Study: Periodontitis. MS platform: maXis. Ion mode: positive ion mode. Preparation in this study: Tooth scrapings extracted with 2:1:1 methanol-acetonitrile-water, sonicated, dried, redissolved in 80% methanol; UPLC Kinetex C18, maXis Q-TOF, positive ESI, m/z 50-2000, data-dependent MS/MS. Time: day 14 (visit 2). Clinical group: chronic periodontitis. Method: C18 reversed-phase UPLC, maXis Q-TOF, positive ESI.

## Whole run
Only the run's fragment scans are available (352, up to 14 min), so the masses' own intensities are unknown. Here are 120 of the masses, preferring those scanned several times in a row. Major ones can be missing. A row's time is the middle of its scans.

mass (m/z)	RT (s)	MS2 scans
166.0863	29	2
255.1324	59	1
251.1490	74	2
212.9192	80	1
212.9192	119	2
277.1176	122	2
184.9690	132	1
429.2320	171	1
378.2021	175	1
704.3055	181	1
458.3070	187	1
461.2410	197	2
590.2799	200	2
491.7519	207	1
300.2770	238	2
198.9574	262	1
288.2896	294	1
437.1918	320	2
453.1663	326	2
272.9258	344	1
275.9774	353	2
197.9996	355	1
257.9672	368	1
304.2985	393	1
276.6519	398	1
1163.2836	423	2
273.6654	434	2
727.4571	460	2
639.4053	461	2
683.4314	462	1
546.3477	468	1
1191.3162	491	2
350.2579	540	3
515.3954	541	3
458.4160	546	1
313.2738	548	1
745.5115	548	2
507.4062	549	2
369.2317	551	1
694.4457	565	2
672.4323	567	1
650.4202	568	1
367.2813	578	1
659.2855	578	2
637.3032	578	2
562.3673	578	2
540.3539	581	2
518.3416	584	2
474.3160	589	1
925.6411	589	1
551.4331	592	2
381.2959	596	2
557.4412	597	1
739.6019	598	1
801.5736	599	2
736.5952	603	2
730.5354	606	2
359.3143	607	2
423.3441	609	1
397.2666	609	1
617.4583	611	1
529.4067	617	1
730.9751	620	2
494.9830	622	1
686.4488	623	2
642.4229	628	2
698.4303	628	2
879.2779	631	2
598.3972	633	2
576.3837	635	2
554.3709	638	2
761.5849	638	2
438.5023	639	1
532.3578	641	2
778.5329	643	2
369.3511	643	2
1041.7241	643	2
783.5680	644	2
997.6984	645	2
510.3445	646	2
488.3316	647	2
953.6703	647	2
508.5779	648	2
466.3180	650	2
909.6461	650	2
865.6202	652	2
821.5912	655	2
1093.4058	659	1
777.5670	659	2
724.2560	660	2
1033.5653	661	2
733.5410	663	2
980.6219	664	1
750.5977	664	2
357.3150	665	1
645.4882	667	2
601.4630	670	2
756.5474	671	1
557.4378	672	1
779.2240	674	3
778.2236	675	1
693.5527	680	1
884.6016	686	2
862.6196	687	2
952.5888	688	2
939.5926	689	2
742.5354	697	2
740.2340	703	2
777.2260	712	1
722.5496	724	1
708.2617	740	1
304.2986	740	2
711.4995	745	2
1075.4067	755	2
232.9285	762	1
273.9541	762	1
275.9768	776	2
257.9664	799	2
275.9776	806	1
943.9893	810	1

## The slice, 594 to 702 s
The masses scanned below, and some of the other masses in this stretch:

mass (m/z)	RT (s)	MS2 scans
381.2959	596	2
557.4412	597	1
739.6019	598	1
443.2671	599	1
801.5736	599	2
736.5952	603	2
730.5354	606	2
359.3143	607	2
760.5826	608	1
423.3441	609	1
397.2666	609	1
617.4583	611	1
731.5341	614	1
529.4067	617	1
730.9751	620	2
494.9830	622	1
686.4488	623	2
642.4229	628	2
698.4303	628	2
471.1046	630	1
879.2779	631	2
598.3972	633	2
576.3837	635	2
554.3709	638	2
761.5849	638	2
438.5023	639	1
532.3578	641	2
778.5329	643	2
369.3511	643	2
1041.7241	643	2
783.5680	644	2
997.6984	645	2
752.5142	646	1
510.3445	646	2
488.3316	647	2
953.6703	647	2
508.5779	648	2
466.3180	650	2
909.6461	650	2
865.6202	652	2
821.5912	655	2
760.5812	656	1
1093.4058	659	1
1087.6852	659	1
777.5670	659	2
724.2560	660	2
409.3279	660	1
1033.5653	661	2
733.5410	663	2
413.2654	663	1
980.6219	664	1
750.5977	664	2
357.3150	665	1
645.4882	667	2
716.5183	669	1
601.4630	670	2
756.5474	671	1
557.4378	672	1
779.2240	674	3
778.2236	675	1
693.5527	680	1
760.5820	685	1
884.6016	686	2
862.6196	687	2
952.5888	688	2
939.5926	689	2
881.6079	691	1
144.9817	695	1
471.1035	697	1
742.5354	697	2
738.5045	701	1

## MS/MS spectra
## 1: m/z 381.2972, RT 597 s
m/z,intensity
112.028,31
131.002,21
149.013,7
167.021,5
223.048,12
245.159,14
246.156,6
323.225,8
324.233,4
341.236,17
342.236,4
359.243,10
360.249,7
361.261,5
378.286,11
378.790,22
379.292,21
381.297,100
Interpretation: Best ion formula, uncertain: C21H42NaO4+. Another ion of the same compound would help confirm this.

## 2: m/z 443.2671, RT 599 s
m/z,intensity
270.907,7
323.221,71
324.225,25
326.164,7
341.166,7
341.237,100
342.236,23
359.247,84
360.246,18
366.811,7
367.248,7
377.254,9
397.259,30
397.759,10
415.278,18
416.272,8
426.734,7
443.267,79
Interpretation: Formula candidates: C24H35N4O4+ 0.12.

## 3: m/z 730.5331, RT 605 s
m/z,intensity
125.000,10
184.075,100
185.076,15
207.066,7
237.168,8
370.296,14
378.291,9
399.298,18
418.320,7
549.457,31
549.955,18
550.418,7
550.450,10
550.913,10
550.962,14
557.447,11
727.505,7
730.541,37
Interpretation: Probably PC 32:2, C40H76NO8P, as [M+H]+.
Assigned peaks: m/z 730.541 C40H77NO8P+ precursor; m/z 370.296 C21H40NO4+; m/z 237.168 C11H25O5+; m/z 207.066 C11H11O4+; m/z 125.000 C2H6O4P+

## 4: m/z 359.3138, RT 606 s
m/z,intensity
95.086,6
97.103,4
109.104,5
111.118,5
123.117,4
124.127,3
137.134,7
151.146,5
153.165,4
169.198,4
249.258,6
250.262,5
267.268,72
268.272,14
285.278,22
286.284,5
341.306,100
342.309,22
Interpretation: Probably MG 18:0, C21H42O4, as [M+H]+.
Assigned peaks: m/z 341.306 C21H41O3+; m/z 285.278 C18H37O2+; m/z 267.268 C18H35O+; m/z 249.258 C18H33+; m/z 137.134 C10H17+; m/z 123.117 C9H15+; m/z 111.118 C8H15+; m/z 95.086 C7H11+

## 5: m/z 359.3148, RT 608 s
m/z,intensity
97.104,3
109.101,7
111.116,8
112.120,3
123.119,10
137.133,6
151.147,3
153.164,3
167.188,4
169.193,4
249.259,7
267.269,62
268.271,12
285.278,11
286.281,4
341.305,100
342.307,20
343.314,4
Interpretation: Probably MG 18:0, C21H42O4, as [M+H]+.
Assigned peaks: m/z 341.305 C21H41O3+; m/z 285.278 C18H37O2+; m/z 267.269 C18H35O+; m/z 249.259 C18H33+; m/z 137.133 C10H17+; m/z 111.116 C8H15+; m/z 109.101 C8H13+

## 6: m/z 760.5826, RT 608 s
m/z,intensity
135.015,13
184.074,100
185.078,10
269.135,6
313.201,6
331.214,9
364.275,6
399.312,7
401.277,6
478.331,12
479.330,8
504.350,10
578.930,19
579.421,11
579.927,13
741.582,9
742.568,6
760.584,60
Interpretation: Level 3: PC 34:1 | C42H82NO8P | [M+H]+.
Assigned peaks: m/z 760.584 C42H83NO8P+ precursor; m/z 742.568 C42H81NO7P+; m/z 478.331 C24H49NO6P+; m/z 399.312 C23H43O5+; m/z 313.201 C17H29O5+; m/z 269.135 C21H17+; m/z 184.074 C5H15NO4P+

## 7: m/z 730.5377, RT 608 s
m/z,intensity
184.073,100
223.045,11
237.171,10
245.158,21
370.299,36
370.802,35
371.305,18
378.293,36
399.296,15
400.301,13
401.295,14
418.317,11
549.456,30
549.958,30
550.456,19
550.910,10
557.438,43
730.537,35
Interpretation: Lipid: PC 32:2 (C40H76NO8P, [M+H]+). Only the total of carbons and double bonds is known.
Assigned peaks: m/z 730.537 C40H77NO8P+ precursor; m/z 370.299 C21H40NO4+; m/z 237.171 C11H25O5+; m/z 184.073 C5H15NO4P+

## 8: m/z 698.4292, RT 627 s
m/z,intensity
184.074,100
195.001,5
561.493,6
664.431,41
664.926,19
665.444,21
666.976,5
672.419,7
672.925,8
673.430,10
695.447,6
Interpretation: Formula candidates: C37H66NO7P2+ 0.09.

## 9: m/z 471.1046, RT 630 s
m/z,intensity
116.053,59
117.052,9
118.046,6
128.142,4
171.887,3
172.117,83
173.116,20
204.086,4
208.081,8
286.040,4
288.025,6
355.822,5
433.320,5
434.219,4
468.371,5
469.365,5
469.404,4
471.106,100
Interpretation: Probably not a sample metabolite as such: aluminium adduct ion, AlC17H25O12Na+.

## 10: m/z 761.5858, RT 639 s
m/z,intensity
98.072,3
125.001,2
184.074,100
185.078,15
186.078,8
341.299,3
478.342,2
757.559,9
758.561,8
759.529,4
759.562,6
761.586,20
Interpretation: Tentatively the lipid PC 34:1 (C42H82NO8P, [M+H]+). What was isolated is the M+1 isotope of that ion.

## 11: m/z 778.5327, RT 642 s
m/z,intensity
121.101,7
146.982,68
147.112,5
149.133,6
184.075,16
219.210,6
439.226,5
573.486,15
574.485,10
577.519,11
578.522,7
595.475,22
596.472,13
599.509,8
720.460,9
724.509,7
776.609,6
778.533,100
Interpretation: Probably PC 34:3, C42H78NO8P, as [M+Na]+. Another ion of the same compound would help confirm this.
Assigned peaks: m/z 778.533 C42H78NNaO8P+ precursor; m/z 720.460 C38H68NNaO8P+; m/z 149.133 C11H17+; m/z 146.982 C2H5NaO4P+; m/z 121.101 C9H13+

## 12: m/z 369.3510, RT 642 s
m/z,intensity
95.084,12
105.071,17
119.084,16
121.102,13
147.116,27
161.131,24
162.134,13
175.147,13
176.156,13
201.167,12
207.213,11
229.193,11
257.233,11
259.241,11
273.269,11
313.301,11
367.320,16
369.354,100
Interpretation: Likely formula C27H48O2 ([M+H-2H2O]+, ion C27H45+). Likely class: Steroids and steroid derivatives.
Assigned peaks: m/z 369.354 C27H45+ precursor; m/z 259.241 C19H31+; m/z 229.193 C17H25+; m/z 207.213 C15H27+; m/z 175.147 C13H19+; m/z 161.131 C12H17+; m/z 147.116 C11H15+; m/z 121.102 C9H13+; m/z 119.084 C9H11+; m/z 105.071 C8H9+; m/z 95.084 C7H11+
Candidates for C27H48O2 [M+H-2H2O]+, with the chance of each: 5-beta-cholestan-3-beta,6-beta-diol, CC(C)CCCC(C)C1CCC2C3CC(O)C4CC(O)CCC4(C)C3CCC12C: 13%; CC(C)CCCC(C)C1CCC2C3CCC4CC(O)CC(O)C4(C)C3CCC12C: 6%; 5beta-cholestane-3alpha,7alpha-diol, CC(C)CCCC(C)C1CCC2C3C(O)CC4CC(O)CCC4(C)C3CCC12C: 5%; 5alpha-Hydroxycholesterol, CC(C)CCCC(C)C1CCC2C3CCC4(O)CC(O)CCC4(C)C3CCC12C: 5%; not listed: 71%

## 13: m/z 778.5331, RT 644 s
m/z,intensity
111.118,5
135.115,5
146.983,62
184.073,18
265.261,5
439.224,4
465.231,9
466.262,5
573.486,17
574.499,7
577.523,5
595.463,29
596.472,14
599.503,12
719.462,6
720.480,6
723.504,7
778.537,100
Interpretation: Probably PC 34:3, C42H78NO8P, as [M+Na]+. Another ion of the same compound would help confirm this.
Assigned peaks: m/z 778.537 C42H78NNaO8P+ precursor; m/z 719.462 C39H69NaO8P+; m/z 466.262 C21H41NO8P+; m/z 111.118 C8H15+

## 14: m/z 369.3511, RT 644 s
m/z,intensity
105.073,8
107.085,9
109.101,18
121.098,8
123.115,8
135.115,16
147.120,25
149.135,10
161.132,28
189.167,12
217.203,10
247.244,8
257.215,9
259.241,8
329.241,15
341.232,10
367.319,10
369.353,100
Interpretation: Composition C27H45+; not identified further.

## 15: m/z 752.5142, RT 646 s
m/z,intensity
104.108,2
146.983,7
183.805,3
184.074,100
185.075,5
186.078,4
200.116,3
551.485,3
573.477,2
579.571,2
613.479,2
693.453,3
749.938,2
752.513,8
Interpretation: Formula candidates: C40H76NNaO8P+ 0.10.

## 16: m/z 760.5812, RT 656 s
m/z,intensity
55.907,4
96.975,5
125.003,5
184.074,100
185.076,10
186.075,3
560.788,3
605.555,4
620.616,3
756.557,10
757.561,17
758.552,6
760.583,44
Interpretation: Lipid: PC 34:1 (C42H82NO8P, [M+H]+). Only the total of carbons and double bonds is known.
Assigned peaks: m/z 760.583 C42H83NO8P+ precursor; m/z 605.555 C39H73O4+

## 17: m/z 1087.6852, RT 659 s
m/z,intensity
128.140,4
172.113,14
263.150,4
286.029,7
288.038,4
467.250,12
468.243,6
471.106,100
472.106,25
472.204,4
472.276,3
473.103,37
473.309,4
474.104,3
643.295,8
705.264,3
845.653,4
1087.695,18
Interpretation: [M+Na]+ of C54H100N2O18; a weak lead is CCCCCCCCCCCCCC=CC(O)C(COC1OC(CO)C(OC2OC(CO)C(O)C(OC3OC(CO)C(O)C(O)C3NC(C)=O)C2O)C(O)C1O)NC(=O)CCCCCCCCCCCCCCC or something close to it. Likely class: Sphingolipids. Another ion of the same compound would help confirm this.
Assigned peaks: m/z 1087.695 C54H100N2NaO18+ precursor; m/z 172.113 C12H14N+

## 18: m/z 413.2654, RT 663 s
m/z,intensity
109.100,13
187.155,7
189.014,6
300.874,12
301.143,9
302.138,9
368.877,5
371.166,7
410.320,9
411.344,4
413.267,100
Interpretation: Likely formula C24H38O4 ([M+Na]+, ion C24H38NaO4+).

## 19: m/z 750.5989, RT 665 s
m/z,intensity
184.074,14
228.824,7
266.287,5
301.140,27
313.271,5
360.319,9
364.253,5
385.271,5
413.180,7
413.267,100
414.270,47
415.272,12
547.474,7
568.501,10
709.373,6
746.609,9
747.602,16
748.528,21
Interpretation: Formula candidates: C41H85NO8P+ 0.29.

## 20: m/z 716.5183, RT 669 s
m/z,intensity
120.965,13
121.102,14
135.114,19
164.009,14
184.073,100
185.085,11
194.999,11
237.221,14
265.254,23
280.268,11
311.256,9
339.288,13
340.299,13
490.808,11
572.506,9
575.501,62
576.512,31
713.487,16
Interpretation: Composition C39H75NO8P+; not identified further. Likely class: Glycerophospholipids.
Assigned peaks: m/z 576.512 C33H71NO4P+; m/z 575.501 C37H67O4+; m/z 572.506 C37H66NO3+; m/z 340.299 C24H38N+; m/z 339.288 C21H39O3+; m/z 311.256 C19H35O3+; m/z 265.254 C18H33O+; m/z 237.221 C16H29O+; m/z 184.073 C5H15NO4P+; m/z 121.102 C9H13+

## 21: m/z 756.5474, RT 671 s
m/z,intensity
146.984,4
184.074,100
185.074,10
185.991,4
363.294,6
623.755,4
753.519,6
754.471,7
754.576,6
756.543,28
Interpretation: Likely formula C42H78NO8P ([M+H]+, ion C42H79NO8P+).
Assigned peaks: m/z 146.984 C4H4O4P+

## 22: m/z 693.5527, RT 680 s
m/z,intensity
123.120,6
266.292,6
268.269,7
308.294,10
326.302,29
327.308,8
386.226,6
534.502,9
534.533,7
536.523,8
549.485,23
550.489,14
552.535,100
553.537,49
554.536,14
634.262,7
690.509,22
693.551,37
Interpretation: Probably PE-Cer 35:0;O3, C37H77N2O7P, as [M+H]+.
Assigned peaks: m/z 693.551 C37H78N2O7P+ precursor; m/z 552.535 C35H70NO3+; m/z 534.502 C31H69NO3P+; m/z 326.302 C20H40NO2+; m/z 308.294 C20H38NO+

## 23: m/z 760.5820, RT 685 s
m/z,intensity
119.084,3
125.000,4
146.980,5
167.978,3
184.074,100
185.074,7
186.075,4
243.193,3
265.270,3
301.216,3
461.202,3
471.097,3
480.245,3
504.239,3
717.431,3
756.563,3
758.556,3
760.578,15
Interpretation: Likely formula C42H82NO8P ([M+H]+, ion C42H83NO8P+). Likely class: Glycerophospholipids.
Assigned peaks: m/z 760.578 C42H83NO8P+ precursor; m/z 184.074 C5H15NO4P+

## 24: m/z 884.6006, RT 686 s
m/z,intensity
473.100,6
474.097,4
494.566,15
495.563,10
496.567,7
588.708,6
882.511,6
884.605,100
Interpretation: Best ion formula, uncertain: C46H87NNaO13+. A better scan would help confirm this.

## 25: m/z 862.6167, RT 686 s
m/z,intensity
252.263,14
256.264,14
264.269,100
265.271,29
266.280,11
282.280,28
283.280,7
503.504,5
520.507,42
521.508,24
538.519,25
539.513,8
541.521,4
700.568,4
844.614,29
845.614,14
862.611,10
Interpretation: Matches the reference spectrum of Hex2Cer 18:1;O2/16:0: C46H87NO13, ion [M+H]+. Double-bond positions are not determined. Compound class: dihexosylceramide.
Assigned peaks: m/z 844.614 C46H86NO12+; m/z 538.519 C34H68NO3+; m/z 520.507 C34H66NO2+; m/z 282.280 C18H36NO+; m/z 264.269 C18H34N+; m/z 256.264 C16H34NO+

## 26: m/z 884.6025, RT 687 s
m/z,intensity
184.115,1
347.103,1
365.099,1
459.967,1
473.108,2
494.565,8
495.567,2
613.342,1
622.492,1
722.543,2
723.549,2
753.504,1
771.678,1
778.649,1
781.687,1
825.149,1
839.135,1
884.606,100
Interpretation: Comes out with scan 25, and the two masses fit one molecule, C46H87NO13, as [M+H]+ there and [M+Na]+ here. Probably Hex2Cer 34:1;O2, C46H87NO13, as [M+Na]+. A better scan would help confirm this.
Assigned peaks: m/z 884.606 C46H87NNaO13+ precursor; m/z 722.543 C38H76NO11+; m/z 622.492 C33H68NO9+; m/z 494.565 C34H72N+

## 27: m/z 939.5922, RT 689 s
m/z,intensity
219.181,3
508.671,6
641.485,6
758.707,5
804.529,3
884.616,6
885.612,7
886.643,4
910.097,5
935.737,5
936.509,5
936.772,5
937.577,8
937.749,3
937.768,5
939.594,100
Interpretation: Best ion formula, uncertain: C56H84NaO10+. A better scan would help confirm this.

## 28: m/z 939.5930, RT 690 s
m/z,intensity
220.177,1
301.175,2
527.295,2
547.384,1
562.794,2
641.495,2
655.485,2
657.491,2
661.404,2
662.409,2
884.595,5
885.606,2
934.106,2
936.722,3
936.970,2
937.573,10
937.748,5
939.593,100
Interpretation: Best ion formula, uncertain: C56H84NaO10+. A better scan would help confirm this.

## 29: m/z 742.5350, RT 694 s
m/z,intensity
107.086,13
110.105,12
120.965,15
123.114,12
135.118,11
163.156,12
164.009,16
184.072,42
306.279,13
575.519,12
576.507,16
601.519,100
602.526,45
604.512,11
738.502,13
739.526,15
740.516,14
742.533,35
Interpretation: Composition C41H77NO8P+; not identified further. Likely class: Glycerophospholipids.
Assigned peaks: m/z 742.533 C41H77NO8P+ precursor; m/z 602.526 C35H73NO4P+; m/z 601.519 C39H69O4+; m/z 576.507 C33H71NO4P+; m/z 306.279 C20H36NO+; m/z 184.072 C5H15NO4P+; m/z 135.118 C10H15+; m/z 107.086 C8H11+

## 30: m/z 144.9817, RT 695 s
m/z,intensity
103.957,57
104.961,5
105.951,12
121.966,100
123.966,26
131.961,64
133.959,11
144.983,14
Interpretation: Reads as inorganic or metal-containing ion.

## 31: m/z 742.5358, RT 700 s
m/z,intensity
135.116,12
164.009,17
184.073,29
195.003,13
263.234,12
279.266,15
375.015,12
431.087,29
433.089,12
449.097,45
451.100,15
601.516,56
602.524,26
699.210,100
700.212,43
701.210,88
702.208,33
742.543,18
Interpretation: Best ion formula, uncertain: C41H77NO8P+. Some main peaks are unassigned, so the spectrum may be mixed.

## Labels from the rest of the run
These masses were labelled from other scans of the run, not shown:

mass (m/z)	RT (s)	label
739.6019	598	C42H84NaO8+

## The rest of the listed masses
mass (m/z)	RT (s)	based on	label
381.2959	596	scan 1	tentatively C21H42NaO4+
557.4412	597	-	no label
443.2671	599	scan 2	no label
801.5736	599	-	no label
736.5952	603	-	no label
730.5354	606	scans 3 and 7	likely PC 32:2, C40H76NO8P [M+H]+
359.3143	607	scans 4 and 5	likely MG 18:0, C21H42O4 [M+H]+
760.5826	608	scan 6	PC 34:1, C42H82NO8P [M+H]+
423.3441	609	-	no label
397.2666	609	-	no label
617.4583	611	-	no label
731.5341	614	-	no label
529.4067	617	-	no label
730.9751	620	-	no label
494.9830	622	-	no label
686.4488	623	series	probably a PEG-type polymer or detergent, in a series with steps of C2H4O
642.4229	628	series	probably a PEG-type polymer or detergent, in a series with steps of C2H4O
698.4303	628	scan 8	no label
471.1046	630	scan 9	probably an aluminium adduct ion
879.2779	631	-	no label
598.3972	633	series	probably a PEG-type polymer or detergent, in a series with steps of C2H4O
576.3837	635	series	probably a PEG-type polymer or detergent, in a series with steps of C2H4O
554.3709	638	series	probably a PEG-type polymer or detergent, in a series with steps of C2H4O
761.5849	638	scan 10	perhaps an isotope peak of C42H83NO8P+
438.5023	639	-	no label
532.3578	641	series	probably a PEG-type polymer or detergent, in a series with steps of C2H4O
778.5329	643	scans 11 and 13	likely PC 34:3, C42H78NO8P [M+Na]+
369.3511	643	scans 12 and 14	probably C27H48O2 [M+H-2H2O]+
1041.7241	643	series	probably a PEG-type polymer or detergent, in a series with steps of C2H4O
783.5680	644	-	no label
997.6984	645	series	probably a PEG-type polymer or detergent, in a series with steps of C2H4O
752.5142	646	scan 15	no label
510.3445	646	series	probably a PEG-type polymer or detergent, in a series with steps of C2H4O
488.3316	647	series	probably a PEG-type polymer or detergent, in a series with steps of C2H4O
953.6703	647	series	probably a PEG-type polymer or detergent, in a series with steps of C2H4O
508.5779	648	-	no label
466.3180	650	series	probably a PEG-type polymer or detergent, in a series with steps of C2H4O
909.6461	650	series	probably a PEG-type polymer or detergent, in a series with steps of C2H4O
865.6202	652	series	probably a PEG-type polymer or detergent, in a series with steps of C2H4O
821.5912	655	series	probably a PEG-type polymer or detergent, in a series with steps of C2H4O
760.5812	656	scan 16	PC 34:1, C42H82NO8P [M+H]+
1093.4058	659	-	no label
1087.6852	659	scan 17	tentatively CCCCCCCCCCCCCC=CC(O)C(COC1OC(CO)C(OC2OC(CO)C(O)C(OC3OC(CO)C(O)C(O)C3NC(C)=O)C2O)C(O)C1O)NC(=O)CCCCCCCCCCCCCCC or an isomer, C54H100N2O18 [M+Na]+
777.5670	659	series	probably a PEG-type polymer or detergent, in a series with steps of C2H4O
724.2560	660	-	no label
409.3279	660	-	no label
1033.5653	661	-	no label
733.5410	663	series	probably a PEG-type polymer or detergent, in a series with steps of C2H4O
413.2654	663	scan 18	probably C24H38O4 [M+Na]+
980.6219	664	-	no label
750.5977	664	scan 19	no label
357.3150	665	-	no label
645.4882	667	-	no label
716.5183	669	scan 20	C39H75NO8P+
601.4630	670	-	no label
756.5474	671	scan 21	probably C42H78NO8P [M+H]+
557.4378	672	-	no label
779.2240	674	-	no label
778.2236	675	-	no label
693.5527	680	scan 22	likely PE-Cer 35:0;O3, C37H77N2O7P [M+H]+
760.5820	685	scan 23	probably C42H82NO8P [M+H]+
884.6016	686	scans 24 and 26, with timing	probably [M+Na]+ of the molecule that gives 862.6196 (putatively Hex2Cer 18:1;O2/16:0)
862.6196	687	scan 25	putatively Hex2Cer 18:1;O2/16:0, C46H87NO13 [M+H]+
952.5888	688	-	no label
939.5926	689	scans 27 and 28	tentatively C56H84NaO10+
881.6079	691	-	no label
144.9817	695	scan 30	probably an inorganic or metal-containing ion
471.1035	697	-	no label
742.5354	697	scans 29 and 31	C41H77NO8P+
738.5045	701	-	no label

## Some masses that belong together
- At 687 s, 2 masses probably come from one molecule, putatively Hex2Cer 18:1;O2/16:0 (C46H87NO13): 862.6196 [M+H]+ and 884.6016 [M+Na]+.